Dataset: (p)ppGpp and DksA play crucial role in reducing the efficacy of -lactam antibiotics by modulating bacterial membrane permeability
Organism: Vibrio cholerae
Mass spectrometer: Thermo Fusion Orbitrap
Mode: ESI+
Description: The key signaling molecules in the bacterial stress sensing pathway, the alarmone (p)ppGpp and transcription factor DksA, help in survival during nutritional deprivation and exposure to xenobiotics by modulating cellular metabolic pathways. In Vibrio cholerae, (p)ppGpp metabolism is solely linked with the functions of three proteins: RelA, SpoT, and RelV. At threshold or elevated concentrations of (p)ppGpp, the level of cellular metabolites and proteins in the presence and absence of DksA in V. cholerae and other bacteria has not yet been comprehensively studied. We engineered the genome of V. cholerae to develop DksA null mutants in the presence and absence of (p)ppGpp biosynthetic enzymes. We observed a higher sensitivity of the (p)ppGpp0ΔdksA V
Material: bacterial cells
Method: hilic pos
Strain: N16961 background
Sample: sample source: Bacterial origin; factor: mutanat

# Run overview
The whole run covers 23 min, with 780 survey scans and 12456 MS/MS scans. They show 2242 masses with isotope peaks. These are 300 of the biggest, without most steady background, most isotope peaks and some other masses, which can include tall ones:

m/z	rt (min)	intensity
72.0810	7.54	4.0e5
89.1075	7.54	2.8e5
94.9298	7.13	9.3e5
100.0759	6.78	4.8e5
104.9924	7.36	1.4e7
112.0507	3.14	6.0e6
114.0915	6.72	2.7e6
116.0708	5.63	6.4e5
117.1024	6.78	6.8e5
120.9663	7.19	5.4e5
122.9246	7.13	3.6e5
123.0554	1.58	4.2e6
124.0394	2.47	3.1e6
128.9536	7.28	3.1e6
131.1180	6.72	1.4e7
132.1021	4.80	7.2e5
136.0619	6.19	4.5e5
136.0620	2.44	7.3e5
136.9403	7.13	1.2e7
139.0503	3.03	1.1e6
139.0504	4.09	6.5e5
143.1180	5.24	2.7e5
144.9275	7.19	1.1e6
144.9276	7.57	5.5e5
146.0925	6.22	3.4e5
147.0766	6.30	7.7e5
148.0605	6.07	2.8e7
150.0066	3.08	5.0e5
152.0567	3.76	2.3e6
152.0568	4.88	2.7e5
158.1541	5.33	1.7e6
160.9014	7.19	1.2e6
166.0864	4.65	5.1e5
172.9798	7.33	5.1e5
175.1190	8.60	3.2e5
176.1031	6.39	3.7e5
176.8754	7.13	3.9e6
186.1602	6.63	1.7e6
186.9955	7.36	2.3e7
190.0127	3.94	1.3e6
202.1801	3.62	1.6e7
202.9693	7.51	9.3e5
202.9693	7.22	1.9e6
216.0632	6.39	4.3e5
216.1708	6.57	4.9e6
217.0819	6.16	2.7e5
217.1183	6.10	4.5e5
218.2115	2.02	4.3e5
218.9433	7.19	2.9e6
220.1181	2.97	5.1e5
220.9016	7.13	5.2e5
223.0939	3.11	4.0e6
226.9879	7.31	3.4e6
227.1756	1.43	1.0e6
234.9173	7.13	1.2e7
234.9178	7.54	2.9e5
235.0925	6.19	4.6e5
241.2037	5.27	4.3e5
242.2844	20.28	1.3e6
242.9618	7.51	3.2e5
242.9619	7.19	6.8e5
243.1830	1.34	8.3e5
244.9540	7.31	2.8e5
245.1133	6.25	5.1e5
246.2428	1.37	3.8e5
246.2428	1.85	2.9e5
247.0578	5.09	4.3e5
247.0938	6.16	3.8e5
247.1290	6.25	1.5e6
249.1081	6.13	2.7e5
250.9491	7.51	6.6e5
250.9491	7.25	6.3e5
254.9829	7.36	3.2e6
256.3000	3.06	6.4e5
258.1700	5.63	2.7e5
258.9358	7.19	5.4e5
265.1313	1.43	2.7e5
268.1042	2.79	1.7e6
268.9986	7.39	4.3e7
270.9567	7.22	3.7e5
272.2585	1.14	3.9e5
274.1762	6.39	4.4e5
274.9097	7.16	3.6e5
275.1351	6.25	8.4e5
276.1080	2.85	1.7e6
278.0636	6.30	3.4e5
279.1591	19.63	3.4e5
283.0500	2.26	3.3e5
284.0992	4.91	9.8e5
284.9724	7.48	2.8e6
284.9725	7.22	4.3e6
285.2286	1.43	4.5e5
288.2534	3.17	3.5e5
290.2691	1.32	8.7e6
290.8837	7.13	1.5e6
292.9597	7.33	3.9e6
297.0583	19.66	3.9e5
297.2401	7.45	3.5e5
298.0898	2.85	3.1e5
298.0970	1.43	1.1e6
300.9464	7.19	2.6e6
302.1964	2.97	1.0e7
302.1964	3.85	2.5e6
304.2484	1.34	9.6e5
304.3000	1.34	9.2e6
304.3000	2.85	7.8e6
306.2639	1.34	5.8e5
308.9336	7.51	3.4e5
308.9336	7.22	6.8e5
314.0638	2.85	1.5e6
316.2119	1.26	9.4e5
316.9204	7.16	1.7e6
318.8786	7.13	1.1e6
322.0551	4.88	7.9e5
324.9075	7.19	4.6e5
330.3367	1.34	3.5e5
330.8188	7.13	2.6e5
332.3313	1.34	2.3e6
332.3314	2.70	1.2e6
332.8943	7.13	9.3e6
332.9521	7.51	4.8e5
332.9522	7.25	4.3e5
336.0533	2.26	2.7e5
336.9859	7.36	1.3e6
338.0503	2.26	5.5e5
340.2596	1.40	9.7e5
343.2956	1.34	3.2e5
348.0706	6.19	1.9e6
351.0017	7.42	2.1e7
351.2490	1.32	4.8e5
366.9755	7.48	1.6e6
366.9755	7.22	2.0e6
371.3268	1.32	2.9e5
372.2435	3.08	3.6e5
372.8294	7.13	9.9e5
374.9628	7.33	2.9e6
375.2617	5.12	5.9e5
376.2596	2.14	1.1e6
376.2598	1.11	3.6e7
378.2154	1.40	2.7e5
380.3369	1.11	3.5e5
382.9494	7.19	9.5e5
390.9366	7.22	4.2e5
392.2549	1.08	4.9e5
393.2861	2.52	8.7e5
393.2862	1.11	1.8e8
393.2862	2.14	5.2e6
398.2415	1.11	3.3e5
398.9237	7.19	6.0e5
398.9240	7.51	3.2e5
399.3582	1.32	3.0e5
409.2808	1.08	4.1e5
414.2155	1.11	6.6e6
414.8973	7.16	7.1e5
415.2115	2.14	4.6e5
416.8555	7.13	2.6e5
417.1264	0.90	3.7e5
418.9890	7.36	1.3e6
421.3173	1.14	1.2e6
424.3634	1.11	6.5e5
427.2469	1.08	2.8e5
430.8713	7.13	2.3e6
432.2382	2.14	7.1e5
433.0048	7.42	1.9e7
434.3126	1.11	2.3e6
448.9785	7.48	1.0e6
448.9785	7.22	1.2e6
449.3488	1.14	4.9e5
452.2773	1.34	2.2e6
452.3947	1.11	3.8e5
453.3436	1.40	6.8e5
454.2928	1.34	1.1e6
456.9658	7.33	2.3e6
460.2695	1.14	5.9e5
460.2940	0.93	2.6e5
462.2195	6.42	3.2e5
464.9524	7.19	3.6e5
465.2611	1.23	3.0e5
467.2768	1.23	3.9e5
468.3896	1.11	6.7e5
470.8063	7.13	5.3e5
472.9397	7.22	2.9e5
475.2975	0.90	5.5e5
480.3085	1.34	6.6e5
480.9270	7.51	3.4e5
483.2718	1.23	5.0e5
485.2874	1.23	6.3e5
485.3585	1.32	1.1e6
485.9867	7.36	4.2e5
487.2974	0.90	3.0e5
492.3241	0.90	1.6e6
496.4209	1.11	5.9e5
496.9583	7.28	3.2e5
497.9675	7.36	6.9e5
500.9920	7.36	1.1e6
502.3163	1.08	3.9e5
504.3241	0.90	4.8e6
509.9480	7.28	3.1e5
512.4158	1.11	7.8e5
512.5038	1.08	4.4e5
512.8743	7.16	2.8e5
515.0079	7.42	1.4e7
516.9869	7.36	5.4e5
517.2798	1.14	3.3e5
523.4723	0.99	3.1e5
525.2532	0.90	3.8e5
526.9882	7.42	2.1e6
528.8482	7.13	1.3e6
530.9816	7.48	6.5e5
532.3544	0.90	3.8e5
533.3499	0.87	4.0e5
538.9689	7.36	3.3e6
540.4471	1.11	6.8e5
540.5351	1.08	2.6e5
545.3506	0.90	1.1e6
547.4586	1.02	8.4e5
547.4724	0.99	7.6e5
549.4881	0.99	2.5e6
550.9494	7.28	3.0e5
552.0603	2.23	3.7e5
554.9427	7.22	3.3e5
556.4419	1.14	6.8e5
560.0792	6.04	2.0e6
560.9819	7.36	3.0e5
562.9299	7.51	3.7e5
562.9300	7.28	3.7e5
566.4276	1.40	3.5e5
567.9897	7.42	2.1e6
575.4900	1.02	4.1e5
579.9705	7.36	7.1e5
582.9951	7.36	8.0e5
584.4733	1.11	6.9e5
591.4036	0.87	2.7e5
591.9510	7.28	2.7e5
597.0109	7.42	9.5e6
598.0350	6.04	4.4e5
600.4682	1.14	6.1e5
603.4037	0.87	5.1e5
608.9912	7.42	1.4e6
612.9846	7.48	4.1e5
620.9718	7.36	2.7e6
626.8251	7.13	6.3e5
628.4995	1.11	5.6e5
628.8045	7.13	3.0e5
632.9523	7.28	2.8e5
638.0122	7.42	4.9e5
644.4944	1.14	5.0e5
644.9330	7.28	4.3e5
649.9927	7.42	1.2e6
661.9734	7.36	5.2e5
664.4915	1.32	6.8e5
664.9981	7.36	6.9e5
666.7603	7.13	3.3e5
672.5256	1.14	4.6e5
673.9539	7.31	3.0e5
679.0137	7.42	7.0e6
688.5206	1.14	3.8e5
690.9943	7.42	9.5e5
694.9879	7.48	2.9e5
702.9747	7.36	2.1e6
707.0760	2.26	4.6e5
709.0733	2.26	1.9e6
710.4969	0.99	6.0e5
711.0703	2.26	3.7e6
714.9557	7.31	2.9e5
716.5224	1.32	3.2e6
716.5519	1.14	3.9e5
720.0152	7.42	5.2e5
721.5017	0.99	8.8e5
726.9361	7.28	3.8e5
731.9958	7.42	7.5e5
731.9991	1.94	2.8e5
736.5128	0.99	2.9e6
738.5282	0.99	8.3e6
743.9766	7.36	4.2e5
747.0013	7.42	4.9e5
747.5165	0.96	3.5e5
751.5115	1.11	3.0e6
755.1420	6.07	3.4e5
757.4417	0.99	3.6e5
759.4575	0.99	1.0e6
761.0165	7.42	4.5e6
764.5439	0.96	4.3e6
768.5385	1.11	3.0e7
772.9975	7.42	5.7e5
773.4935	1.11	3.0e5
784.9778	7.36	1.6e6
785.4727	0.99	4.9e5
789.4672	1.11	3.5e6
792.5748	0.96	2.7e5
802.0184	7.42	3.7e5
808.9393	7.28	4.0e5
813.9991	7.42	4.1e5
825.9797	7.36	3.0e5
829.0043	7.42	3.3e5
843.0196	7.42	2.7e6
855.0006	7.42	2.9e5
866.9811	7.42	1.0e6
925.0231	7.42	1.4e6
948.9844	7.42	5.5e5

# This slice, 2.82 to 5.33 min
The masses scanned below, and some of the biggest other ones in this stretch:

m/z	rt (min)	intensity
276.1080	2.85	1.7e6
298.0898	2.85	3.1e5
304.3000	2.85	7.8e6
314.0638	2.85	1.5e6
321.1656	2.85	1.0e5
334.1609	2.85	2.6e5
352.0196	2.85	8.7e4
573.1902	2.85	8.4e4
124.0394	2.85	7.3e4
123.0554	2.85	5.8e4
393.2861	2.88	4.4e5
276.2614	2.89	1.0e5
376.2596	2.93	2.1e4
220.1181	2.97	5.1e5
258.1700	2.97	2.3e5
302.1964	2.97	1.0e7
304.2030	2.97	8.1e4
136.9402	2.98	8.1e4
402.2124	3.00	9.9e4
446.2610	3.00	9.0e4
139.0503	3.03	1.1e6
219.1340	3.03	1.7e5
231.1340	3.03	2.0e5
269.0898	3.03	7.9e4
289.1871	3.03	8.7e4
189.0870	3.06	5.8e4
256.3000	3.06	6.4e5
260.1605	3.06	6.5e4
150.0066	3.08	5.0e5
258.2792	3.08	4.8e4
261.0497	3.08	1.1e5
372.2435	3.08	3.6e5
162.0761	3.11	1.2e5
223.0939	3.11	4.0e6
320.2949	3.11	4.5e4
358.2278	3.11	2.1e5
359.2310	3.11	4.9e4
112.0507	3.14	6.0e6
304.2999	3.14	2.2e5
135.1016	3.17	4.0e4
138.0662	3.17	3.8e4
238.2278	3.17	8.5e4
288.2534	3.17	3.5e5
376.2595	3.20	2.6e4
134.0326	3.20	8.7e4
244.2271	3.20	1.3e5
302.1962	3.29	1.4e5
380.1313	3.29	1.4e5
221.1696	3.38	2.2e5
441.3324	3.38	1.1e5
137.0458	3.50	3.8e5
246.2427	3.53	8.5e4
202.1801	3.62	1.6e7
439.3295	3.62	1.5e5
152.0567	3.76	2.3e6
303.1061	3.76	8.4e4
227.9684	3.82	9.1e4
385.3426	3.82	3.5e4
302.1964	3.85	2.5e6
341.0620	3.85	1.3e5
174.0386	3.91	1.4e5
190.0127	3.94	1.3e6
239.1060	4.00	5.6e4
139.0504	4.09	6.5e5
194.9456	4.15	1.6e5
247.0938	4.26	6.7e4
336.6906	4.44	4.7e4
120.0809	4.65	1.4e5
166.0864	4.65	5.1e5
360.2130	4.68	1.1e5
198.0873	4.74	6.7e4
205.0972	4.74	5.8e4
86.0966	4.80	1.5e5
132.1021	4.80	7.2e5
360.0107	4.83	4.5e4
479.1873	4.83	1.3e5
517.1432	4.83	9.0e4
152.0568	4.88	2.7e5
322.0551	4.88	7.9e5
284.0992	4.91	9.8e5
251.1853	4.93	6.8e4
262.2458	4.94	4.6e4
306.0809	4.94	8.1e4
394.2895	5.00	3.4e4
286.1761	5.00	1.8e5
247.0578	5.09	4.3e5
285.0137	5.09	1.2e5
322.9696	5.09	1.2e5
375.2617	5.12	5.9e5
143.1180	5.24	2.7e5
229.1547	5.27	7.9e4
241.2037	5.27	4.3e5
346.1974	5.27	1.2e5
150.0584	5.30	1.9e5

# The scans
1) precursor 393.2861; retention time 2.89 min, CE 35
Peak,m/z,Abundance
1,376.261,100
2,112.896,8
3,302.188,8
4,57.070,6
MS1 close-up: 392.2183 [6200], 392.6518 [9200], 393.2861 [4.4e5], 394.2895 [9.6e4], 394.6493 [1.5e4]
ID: [M+NH4]+ of C21H33N3O3; a weak lead is CC(C)(C)C(=O)Nc1cc(NC(=O)C(C)(C)C)cc(NC(=O)C(C)(C)C)c1 or something close to it. Estimated probability 0.51. Class: Benzene and substituted derivatives.
Candidates for C21H33N3O3 [M+NH4]+, with the chance of each: CC(C)(C)C(=O)Nc1cc(NC(=O)C(C)(C)C)cc(NC(=O)C(C)(C)C)c1: 36% | none of these: 64%
Peak formulas, by exact mass: 376.261 C21H34N3O3+ | 57.070 C4H9+

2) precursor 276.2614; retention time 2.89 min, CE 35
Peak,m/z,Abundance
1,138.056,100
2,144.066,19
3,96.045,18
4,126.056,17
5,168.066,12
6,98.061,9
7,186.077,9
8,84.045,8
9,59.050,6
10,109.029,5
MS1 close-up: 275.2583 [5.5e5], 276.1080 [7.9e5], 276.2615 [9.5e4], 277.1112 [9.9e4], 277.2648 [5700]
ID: Tentative composition C16H35O3+. What was isolated is the M+1 isotope of that ion. The spectrum may be mixed.

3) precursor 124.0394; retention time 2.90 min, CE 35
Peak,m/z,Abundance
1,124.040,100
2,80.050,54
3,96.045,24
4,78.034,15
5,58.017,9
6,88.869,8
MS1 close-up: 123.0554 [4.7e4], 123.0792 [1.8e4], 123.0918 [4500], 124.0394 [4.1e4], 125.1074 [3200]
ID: Tentatively nicotinic acid, O=C(O)c1cccnc1 (C6H5NO2, [M+H]+). Estimated probability 0.51. Class: Pyridines and derivatives.
Candidates for C6H5NO2 [M+H]+, with the chance of each: nicotinic acid, O=C(O)c1cccnc1: 51% | Isonicotinic acid, O=C(O)c1ccncc1: 19% | none of these: 30%
Peak formulas, by exact mass: 124.040 precursor | 96.045 C5H6NO+ | 80.050 C5H6N+ | 78.034 C5H4N+

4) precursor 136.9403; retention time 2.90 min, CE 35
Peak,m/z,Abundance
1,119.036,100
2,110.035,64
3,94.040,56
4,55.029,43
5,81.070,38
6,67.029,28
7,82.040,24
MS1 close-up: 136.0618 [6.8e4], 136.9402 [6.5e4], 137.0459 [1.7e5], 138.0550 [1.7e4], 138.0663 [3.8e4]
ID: No formula scored well. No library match. The spectrum may be mixed.

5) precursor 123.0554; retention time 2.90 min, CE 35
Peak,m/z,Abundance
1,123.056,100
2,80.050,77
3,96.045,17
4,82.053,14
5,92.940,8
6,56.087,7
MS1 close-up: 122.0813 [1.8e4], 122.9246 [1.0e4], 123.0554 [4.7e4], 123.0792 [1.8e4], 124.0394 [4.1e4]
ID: [M+H]+ of C6H6N2O; a weak lead is Isonicotinamide, NC(=O)c1ccncc1 or something close to it. Estimated probability 0.53.
Peak formulas, by exact mass: 123.056 precursor | 96.045 C5H6NO+ | 80.050 C5H6N+

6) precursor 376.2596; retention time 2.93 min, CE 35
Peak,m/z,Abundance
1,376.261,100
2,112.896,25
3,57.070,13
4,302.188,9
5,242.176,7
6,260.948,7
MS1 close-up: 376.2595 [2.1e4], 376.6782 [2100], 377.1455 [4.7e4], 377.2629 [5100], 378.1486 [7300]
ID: The ion is C21H34N3O3+. A better scan would help confirm this.

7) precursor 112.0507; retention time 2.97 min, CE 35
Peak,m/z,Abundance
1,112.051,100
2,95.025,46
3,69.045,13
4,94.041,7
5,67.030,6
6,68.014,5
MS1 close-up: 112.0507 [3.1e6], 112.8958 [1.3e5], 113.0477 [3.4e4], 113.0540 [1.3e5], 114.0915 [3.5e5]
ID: Cytosine, C4H5N3O, [M+H]+, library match (level 2). SMILES N=c1ccnc(O)[nH]1.
Peak formulas, by exact mass: 112.051 precursor | 95.025 C4H3N2O+ | 94.041 C4H4N3+ | 69.045 C3H5N2+ | 68.014 C3H2NO+ | 67.030 C3H3N2+

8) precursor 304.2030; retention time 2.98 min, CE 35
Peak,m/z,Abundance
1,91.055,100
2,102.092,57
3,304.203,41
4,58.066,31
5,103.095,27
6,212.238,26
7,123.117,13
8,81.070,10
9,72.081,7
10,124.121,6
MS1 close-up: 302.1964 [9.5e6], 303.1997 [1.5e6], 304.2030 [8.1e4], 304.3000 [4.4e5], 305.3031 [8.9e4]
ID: Tentatively CC1(C)CC(OC(=O)CCC(=O)O)CC(C)(C)N1CCO (C15H27NO5, [M+H]+). What was isolated is the M+2 isotope of that ion. Estimated probability 0.54. The spectrum may be mixed.

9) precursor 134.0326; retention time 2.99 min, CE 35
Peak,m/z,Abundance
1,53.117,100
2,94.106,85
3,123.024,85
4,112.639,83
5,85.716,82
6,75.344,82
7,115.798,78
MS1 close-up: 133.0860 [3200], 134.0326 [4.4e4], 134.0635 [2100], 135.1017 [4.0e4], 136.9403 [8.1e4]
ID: Elutes with scan 7, and the two masses fit one molecule, C4H5N3O, as [M+H]+ there and [M+Na]+ here. The ion is then C4H5N3NaO+.

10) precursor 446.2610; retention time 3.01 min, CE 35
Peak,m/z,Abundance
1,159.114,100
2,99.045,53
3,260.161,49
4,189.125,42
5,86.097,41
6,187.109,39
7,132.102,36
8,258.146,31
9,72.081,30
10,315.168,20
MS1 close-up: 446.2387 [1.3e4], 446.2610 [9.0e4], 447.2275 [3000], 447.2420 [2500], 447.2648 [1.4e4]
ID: Ion C19H36N5O7+, likely [M+H]+ of C19H35N5O7; structure open. Estimated probability 0.92.
Peak formulas, by exact mass: 315.168 C13H23N4O5+ | 260.161 C11H22N3O4+ | 258.146 C11H20N3O4+ | 189.125 C8H17N2O3+ | 187.109 C8H15N2O3+ | 159.114 C7H15N2O2+ | 132.102 C6H14NO2+ | 99.045 C5H7O2+ | 86.097 C5H12N+ | 72.081 C4H10N+

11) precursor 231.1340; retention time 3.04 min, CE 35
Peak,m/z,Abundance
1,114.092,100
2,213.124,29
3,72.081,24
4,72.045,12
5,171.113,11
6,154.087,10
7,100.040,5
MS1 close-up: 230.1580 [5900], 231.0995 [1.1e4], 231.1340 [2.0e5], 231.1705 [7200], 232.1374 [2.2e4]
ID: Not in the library, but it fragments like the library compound (CC(=O)NCCCCNCC(O)C(O)CO) offset by -4.0313 = -H4. Formula C10H18N2O4, [M+H]+. Likely change: four fewer hydrogens (two more double bonds or rings). The formula is firmer than the structure.
Peak formulas, by exact mass: 213.124 C10H17N2O3+ | 154.087 C8H12NO2+ | 114.092 C6H12NO+ | 72.081 C4H10N+ | 72.045 C3H6NO+

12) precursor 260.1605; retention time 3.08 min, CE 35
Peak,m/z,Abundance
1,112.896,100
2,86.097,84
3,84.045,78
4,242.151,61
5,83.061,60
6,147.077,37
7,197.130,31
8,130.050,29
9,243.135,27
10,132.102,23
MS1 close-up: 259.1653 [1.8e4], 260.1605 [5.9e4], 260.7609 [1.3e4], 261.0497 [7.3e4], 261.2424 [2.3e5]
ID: Ion C11H22N3O4+, likely [M+H]+ of C11H21N3O4; structure open. Estimated probability 0.98. Class: Carboxylic acids and derivatives.
Peak formulas, by exact mass: 243.135 C11H19N2O4+ | 242.151 C11H20N3O3+ | 197.130 C10H17N2O2+ | 147.077 C5H11N2O3+ | 132.102 C6H14NO2+ | 130.050 C5H8NO3+ | 86.097 C5H12N+ | 84.045 C4H6NO+ | 83.061 C4H7N2+

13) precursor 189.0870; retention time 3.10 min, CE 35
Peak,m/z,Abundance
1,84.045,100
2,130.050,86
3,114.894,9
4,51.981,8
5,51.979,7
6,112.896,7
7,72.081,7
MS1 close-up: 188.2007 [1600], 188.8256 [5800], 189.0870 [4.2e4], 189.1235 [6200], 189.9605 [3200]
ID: Ion C7H13N2O4+, likely [M+H]+ of C7H12N2O4; structure open. Estimated probability 0.81. Class: Carboxylic acids and derivatives.
Candidates for C7H12N2O4 [M+H]+, with the chance of each: Aceglutamide, CC(=O)NC(CCC(N)=O)C(=O)O: 33% | none of these: 67%
Peak formulas, by exact mass: 130.050 C5H8NO3+ | 84.045 C4H6NO+ | 72.081 C4H10N+

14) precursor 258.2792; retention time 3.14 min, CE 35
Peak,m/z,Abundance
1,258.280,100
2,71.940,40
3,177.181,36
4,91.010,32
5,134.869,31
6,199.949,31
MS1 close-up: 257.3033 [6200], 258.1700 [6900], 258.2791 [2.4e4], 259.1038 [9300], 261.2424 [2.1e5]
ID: Tentative composition C16H36NO+. Much of the strong signal is not assigned to this ion.

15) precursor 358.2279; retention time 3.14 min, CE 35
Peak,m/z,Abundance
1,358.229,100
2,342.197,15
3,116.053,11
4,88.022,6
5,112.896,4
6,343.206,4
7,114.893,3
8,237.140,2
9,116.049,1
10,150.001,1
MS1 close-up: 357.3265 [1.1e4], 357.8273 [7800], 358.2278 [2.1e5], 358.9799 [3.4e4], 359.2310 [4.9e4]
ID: Ion C24H28N3+, likely [M]+ of C24H28N3; structure open.

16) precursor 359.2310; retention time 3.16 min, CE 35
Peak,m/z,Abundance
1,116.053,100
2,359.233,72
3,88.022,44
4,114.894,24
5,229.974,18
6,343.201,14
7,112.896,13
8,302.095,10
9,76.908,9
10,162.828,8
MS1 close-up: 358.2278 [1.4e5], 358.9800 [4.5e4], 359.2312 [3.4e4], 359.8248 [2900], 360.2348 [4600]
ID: The ion is C16H31N4O5+. A better scan would help confirm this. Much of the strong signal is not assigned to this ion. The spectrum may be mixed.

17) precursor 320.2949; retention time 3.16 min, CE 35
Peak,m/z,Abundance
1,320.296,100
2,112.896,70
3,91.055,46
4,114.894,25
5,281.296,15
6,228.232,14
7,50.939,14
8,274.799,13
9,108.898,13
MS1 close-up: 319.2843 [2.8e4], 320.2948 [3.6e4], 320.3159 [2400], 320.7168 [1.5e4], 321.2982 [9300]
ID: The ion is C21H38NO+. A better scan would help confirm this.

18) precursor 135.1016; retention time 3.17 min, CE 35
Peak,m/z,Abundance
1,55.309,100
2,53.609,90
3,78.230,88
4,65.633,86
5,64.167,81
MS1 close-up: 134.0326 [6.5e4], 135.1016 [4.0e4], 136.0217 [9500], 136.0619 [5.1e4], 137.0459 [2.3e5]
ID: Tentative composition C6H15O3+. A better scan would help confirm this. Much of the strong signal is not assigned to this ion.

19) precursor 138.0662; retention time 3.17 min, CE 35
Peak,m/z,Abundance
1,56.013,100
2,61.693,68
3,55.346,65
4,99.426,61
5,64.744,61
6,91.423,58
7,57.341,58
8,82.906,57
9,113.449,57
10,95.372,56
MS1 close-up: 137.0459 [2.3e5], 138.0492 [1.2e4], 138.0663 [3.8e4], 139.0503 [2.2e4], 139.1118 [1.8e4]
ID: The ion is C6H8N3O+. A better scan would help confirm this. Much of the strong signal is not assigned to this ion.

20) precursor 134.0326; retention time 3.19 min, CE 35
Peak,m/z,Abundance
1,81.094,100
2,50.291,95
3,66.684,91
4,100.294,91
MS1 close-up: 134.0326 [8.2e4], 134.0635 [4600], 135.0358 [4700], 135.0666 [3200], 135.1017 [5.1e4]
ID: This mass peaks at the same time as that of scan 7, and together they fit one molecule, C4H5N3O, as [M+H]+ there and [M+Na]+ here. So this ion is probably C4H5N3NaO+.

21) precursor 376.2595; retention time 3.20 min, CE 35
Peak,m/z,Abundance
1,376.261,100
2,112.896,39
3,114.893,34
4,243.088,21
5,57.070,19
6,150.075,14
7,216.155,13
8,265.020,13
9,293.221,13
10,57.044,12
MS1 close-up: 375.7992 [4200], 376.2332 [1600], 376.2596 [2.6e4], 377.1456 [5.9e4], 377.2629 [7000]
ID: Tentative composition C21H34N3O3+. This ion alone may not settle the call. Much of the strong signal is not assigned to this ion.

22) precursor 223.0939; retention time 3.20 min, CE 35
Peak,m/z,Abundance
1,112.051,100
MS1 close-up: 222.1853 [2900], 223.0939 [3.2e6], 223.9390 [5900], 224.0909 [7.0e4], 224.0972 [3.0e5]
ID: This mass peaks at the same time as that of scan 7, and together they fit one molecule, C4H5N3O, as [M+H]+ there and [2M+H]+ here. That would make the ion C8H11N6O2+.
Peak formulas, by exact mass: 112.051 C4H6N3O+

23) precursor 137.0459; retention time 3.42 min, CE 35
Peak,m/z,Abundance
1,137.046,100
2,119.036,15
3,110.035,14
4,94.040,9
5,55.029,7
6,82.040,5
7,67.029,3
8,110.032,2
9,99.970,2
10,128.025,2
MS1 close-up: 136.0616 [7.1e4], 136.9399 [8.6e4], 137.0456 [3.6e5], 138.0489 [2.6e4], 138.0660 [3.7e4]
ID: Level 3: C5H4N4O | [M+H]+ | Hypoxanthine or isomer | O=c1[nH]cnc2[nH]cnc12. Class: Organoheterocyclic compounds / Imidazopyrimidines.
Peak formulas, by exact mass: 137.046 precursor | 119.036 C5H3N4+ | 110.035 C4H4N3O+ | 94.040 C4H4N3+ | 82.040 C3H4N3+ | 67.029 C3H3N2+ | 55.029 C2H3N2+

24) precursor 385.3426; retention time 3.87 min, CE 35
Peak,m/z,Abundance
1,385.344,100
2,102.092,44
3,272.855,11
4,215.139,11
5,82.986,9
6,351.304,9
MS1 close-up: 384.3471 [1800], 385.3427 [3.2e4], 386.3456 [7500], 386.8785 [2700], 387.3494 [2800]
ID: Tentative composition C22H45N2O3+. Estimated probability 0.71.
Peak formulas, by exact mass: 385.344 precursor | 102.092 C5H12NO+

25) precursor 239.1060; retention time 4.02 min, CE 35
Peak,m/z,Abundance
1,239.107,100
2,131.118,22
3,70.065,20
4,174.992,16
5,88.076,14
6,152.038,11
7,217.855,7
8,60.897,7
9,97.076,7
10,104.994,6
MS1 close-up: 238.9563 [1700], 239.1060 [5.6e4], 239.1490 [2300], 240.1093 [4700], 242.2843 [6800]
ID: Tentatively 4-(2-Hydroxyethyl)-1-piperazineethanesulfonic acid, O=S(=O)(O)CCN1CCN(CCO)CC1 (C8H18N2O4S, [M+H]+). Estimated probability 0.69. Class: Diazinanes.
Candidates for C8H18N2O4S [M+H]+, with the chance of each: 4-(2-Hydroxyethyl)-1-piperazineethanesulfonic acid, O=S(=O)(O)CCN1CCN(CCO)CC1: 69% | none of these: 31%
Peak formulas, by exact mass: 239.107 precursor | 152.038 C4H10NO3S+ | 131.118 C6H15N2O+ | 97.076 C5H9N2+ | 88.076 C4H10NO+ | 70.065 C4H8N+

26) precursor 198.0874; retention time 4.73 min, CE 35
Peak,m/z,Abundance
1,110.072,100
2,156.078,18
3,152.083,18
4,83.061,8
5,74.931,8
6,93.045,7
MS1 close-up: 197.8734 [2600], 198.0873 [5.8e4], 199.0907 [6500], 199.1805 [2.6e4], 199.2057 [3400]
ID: [M+H]+ of N-Acetylhistidine (C8H11N3O3); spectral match. C(C)(=O)NC(Cc1c[nH]cn1)C(=O)O. Compound class: Organic acids and derivatives > Carboxylic acids and derivatives.
Peak formulas, by exact mass: 156.078 C6H10N3O2+ | 152.083 C7H10N3O+ | 110.072 C5H8N3+ histidine immonium | 93.045 C5H5N2+ | 83.061 C4H7N2+ (*Cc1c[nH]cn1)

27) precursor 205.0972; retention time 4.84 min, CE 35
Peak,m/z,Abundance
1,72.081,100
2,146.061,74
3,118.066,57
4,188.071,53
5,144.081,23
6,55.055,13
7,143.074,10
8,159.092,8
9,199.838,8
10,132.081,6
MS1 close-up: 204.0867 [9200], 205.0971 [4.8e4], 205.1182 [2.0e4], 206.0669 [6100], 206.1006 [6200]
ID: Likely Tryptophan, NC(Cc1c[nH]c2ccccc12)C(=O)O (C11H12N2O2, [M+H]+). Estimated probability 0.89. Class: Indoles and derivatives.
Candidates for C11H12N2O2 [M+H]+, with the chance of each: Tryptophan, NC(Cc1c[nH]c2ccccc12)C(=O)O: 89% | none of these: 11%
Peak formulas, by exact mass: 188.071 C11H10NO2+ | 159.092 C10H11N2+ tryptophan immonium | 146.061 C9H8NO+ | 144.081 C10H10N+ | 132.081 C9H10N+ (*Cc1c[nH]c2ccccc12) | 118.066 C8H8N+ (*c1c[nH]c2ccccc12) | 55.055 C4H7+

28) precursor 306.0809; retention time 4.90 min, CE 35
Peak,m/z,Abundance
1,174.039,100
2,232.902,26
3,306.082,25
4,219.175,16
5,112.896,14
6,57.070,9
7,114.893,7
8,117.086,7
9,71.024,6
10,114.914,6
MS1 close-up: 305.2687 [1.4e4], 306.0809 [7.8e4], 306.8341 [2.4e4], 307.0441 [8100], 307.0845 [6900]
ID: Ion C10H13N5NaO5+, likely [M+Na]+ of C10H13N5O5; structure open. Estimated probability 0.95. Class: Purine nucleosides.
Candidates for C10H13N5O5 [M+Na]+, with the chance of each: Guanosine, Nc1nc2c(ncn2C2OC(CO)C(O)C2O)c(=O)[nH]1: 23% | Crotonoside, Nc1nc(O)nc2c1ncn2C1OC(CO)C(O)C1O: 4% | 9-pentofuranosyl-9H-purin-6-amine 1-oxide, N=c1c2ncn(C3OC(CO)C(O)C3O)c2ncn1O: 4% | none of these: 69%
Peak formulas, by exact mass: 306.082 precursor | 174.039 C5H5N5NaO+ | 71.024 C2H3N2O+ | 57.070 C4H9+

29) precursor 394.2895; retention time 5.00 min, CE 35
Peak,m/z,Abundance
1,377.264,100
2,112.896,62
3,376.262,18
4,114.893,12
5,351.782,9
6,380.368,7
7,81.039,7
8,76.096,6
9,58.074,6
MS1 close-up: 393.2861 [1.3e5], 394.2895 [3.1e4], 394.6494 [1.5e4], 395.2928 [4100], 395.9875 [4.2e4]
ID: Tentative composition C21H37N4O3+. What was isolated is the M+1 isotope of that ion.

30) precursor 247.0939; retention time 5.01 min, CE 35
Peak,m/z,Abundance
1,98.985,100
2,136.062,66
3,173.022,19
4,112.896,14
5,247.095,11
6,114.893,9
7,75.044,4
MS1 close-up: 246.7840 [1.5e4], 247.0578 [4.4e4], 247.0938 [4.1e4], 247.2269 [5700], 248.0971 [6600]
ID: The ion is C10H11N6O2+. A better scan would help confirm this. Much of the strong signal is not assigned to this ion. The spectrum may be mixed.

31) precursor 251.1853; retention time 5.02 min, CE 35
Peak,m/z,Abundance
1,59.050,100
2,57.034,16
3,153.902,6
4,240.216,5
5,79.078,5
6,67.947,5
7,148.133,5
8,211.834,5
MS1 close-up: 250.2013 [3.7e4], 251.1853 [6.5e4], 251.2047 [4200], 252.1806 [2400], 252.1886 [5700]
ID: Tentatively Tetrapropylene glycol, CC(O)COC(C)COC(C)COC(C)CO (C12H26O5, [M+H]+). Estimated probability 0.66. Class: Organooxygen compounds.
Candidates for C12H26O5 [M+H]+, with the chance of each: Tetrapropylene glycol, CC(O)COC(C)COC(C)COC(C)CO: 66% | CC(O)COC(C)COCC(C)OCC(C)O: 3% | none of these: 31%
Peak formulas, by exact mass: 59.050 C3H7O+ | 57.034 C3H5O+

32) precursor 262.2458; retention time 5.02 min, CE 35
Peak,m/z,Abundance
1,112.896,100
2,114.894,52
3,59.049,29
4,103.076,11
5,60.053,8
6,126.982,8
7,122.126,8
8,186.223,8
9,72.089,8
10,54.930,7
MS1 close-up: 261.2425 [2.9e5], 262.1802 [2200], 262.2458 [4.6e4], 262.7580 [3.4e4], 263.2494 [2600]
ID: The ion is C15H33O3+. What was isolated is the M+1 isotope of that ion.

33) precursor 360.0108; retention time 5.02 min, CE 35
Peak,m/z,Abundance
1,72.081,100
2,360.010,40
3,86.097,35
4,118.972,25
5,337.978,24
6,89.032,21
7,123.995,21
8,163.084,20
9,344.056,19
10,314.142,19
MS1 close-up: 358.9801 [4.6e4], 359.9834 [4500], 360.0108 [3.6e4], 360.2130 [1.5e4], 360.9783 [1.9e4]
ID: No formula scored well. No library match.

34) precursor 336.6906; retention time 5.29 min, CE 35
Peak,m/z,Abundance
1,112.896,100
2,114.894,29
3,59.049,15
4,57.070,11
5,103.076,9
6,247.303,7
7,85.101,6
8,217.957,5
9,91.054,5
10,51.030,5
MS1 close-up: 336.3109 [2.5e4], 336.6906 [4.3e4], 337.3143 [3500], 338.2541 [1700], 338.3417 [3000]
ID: Reads as inorganic or metal-containing ion. Estimated probability 0.80.

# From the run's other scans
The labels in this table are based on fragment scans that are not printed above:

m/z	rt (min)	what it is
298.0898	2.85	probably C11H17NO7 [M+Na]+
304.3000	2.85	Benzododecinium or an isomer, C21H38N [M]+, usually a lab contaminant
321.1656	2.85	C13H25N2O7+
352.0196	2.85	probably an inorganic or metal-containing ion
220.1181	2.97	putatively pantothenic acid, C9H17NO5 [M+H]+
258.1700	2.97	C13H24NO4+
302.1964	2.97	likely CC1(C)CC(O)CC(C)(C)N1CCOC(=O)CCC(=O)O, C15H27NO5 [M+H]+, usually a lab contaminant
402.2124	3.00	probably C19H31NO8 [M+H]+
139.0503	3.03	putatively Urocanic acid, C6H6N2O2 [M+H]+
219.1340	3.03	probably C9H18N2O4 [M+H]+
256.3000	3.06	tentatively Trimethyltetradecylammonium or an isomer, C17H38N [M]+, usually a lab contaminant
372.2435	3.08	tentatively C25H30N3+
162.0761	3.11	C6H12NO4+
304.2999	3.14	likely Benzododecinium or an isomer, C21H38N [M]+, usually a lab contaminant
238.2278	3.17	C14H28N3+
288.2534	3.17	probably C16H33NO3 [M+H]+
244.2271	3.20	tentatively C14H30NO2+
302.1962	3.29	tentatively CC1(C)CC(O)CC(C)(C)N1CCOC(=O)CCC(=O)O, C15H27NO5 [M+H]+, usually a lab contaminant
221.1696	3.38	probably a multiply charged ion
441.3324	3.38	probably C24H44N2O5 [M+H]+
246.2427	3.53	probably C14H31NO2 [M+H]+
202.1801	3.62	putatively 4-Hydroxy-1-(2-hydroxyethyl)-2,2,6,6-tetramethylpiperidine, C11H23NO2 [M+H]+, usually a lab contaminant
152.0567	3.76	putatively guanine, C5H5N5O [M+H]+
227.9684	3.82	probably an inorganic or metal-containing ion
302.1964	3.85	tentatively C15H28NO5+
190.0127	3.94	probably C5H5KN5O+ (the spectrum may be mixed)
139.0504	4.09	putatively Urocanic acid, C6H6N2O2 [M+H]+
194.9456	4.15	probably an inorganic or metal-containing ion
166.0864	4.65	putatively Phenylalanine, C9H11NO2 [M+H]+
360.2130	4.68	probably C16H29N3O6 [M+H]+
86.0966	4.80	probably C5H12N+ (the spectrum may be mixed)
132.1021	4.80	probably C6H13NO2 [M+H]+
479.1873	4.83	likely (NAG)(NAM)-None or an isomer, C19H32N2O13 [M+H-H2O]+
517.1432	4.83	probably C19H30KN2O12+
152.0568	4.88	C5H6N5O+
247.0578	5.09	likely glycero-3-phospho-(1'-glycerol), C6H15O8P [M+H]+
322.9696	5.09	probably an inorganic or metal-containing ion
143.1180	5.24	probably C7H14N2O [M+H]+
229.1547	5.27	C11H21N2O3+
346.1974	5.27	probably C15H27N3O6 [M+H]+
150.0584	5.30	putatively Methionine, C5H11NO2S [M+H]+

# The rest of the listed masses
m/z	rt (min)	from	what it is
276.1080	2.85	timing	probably [M+H]+ of the molecule that gives 298.0898 (C11H17NO7)
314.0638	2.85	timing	probably [M+K]+ of the molecule that gives 298.0898 (C11H17NO7)
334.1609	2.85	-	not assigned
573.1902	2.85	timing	probably [2M+Na]+ of the molecule that gives 298.0898 (C11H17NO7)
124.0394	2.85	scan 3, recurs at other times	tentatively nicotinic acid, C6H5NO2 [M+H]+ (perhaps background, or a peak's tail)
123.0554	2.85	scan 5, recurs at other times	tentatively Isonicotinamide or an isomer, C6H6N2O [M+H]+ (perhaps background, or a peak's tail)
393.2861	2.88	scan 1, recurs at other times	tentatively CC(C)(C)C(=O)Nc1cc(NC(=O)C(C)(C)C)cc(NC(=O)C(C)(C)C)c1 or an isomer, C21H33N3O3 [M+NH4]+, usually a lab contaminant (perhaps background, or a peak's tail)
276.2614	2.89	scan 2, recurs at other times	perhaps an isotope peak of C16H35O3+ (perhaps background, or a peak's tail)
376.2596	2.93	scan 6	probably C21H34N3O3+
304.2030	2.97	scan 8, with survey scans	probably an isotope peak of 302.1964
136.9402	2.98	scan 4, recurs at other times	not assigned (perhaps background, or a peak's tail)
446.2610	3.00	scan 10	probably C19H35N5O7 [M+H]+
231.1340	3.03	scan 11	probably C10H18N2O4 [M+H]+
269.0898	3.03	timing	probably [M+K]+ of the molecule that gives 231.1340 (C10H18N2O4)
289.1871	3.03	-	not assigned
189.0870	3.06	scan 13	probably C7H12N2O4 [M+H]+
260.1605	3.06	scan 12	probably C11H21N3O4 [M+H]+
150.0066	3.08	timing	probably [M+K]+ of the molecule that gives 112.0507 (putatively Cytosine)
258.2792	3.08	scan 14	tentatively C16H36NO+ (the spectrum may be mixed)
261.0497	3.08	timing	probably [2M+K]+ of the molecule that gives 112.0507 (putatively Cytosine)
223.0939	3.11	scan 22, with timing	probably [2M+H]+ of the molecule that gives 112.0507 (putatively Cytosine)
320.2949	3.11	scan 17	probably C21H38NO+
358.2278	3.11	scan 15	probably C24H28N3 [M]+
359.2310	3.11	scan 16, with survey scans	probably an isotope peak of 358.2278, and not the ion that its scan alone suggests
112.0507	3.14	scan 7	putatively Cytosine, C4H5N3O [M+H]+
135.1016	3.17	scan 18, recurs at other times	tentatively C6H15O3+ (the spectrum may be mixed) (perhaps background, or a peak's tail)
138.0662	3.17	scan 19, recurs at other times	probably C6H8N3O+ (the spectrum may be mixed) (perhaps background, or a peak's tail)
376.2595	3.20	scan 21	tentatively C21H34N3O3+ (the spectrum may be mixed)
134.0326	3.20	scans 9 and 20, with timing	probably [M+Na]+ of the molecule that gives 112.0507 (putatively Cytosine)
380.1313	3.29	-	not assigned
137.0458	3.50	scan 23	tentatively Hypoxanthine or an isomer, C5H4N4O [M+H]+
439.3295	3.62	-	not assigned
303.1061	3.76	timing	probably [2M+H]+ of the molecule that gives 152.0567 (putatively guanine)
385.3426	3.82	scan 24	tentatively C22H45N2O3+
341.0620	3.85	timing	probably [2M+K]+ of the molecule that gives 152.0567 (putatively guanine)
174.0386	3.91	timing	probably [M+Na]+ of the molecule that gives 190.0127 (C5H5N5O)
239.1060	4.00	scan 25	tentatively 4-(2-Hydroxyethyl)-1-piperazineethanesulfonic acid, C8H18N2O4S [M+H]+, usually a lab contaminant
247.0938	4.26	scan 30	probably C10H11N6O2+ (the spectrum may be mixed)
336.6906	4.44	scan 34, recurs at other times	probably an inorganic or metal-containing ion (perhaps background, or a peak's tail)
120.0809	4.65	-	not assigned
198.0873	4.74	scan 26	putatively N-Acetylhistidine, C8H11N3O3 [M+H]+
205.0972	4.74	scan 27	likely Tryptophan, C11H12N2O2 [M+H]+
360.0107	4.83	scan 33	not assigned
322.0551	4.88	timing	probably [M+K]+ of the molecule that gives 306.0809 (C10H13N5O5)
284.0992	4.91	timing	probably [M+H]+ of the molecule that gives 306.0809 (C10H13N5O5)
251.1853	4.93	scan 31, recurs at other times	tentatively Tetrapropylene glycol, C12H26O5 [M+H]+, usually a lab contaminant (perhaps background, or a peak's tail)
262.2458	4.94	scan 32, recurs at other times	perhaps an isotope peak of C15H33O3+ (perhaps background, or a peak's tail)
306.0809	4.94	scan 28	probably C10H13N5O5 [M+Na]+
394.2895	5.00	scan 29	perhaps an isotope peak of C21H37N4O3+
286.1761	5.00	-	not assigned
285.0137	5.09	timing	probably [M+K]+ of the molecule that gives 247.0578 (likely glycero-3-phospho-(1'-glycerol))
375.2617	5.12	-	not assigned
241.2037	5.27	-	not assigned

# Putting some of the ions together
- At 2.85 min, 4 masses probably come from one molecule, C11H17NO7: 298.0898 [M+Na]+, 276.1080 [M+H]+, 314.0638 [M+K]+ and 573.1902 [2M+Na]+.
- At 3.03 min, 2 masses probably come from one molecule, C10H18N2O4: 231.1340 [M+H]+ and 269.0898 [M+K]+.
- At 3.14 min, 5 masses probably come from one molecule, putatively Cytosine (C4H5N3O): 112.0507 [M+H]+, 134.0326 [M+Na]+, 150.0066 [M+K]+, 223.0939 [2M+H]+ and 261.0497 [2M+K]+.
- At 3.76 min, 3 masses probably come from one molecule, putatively guanine (C5H5N5O): 152.0567 [M+H]+, 303.1061 [2M+H]+ and 341.0620 [2M+K]+.
- At 3.94 min, 2 masses probably come from one molecule, C5H5N5O: 190.0127 [M+K]+ and 174.0386 [M+Na]+.
- At 4.94 min, 3 masses probably come from one molecule, C10H13N5O5: 306.0809 [M+Na]+, 284.0992 [M+H]+ and 322.0551 [M+K]+.
- At 5.09 min, 2 masses probably come from one molecule, likely glycero-3-phospho-(1'-glycerol) (C6H15O8P): 247.0578 [M+H]+ and 285.0137 [M+K]+.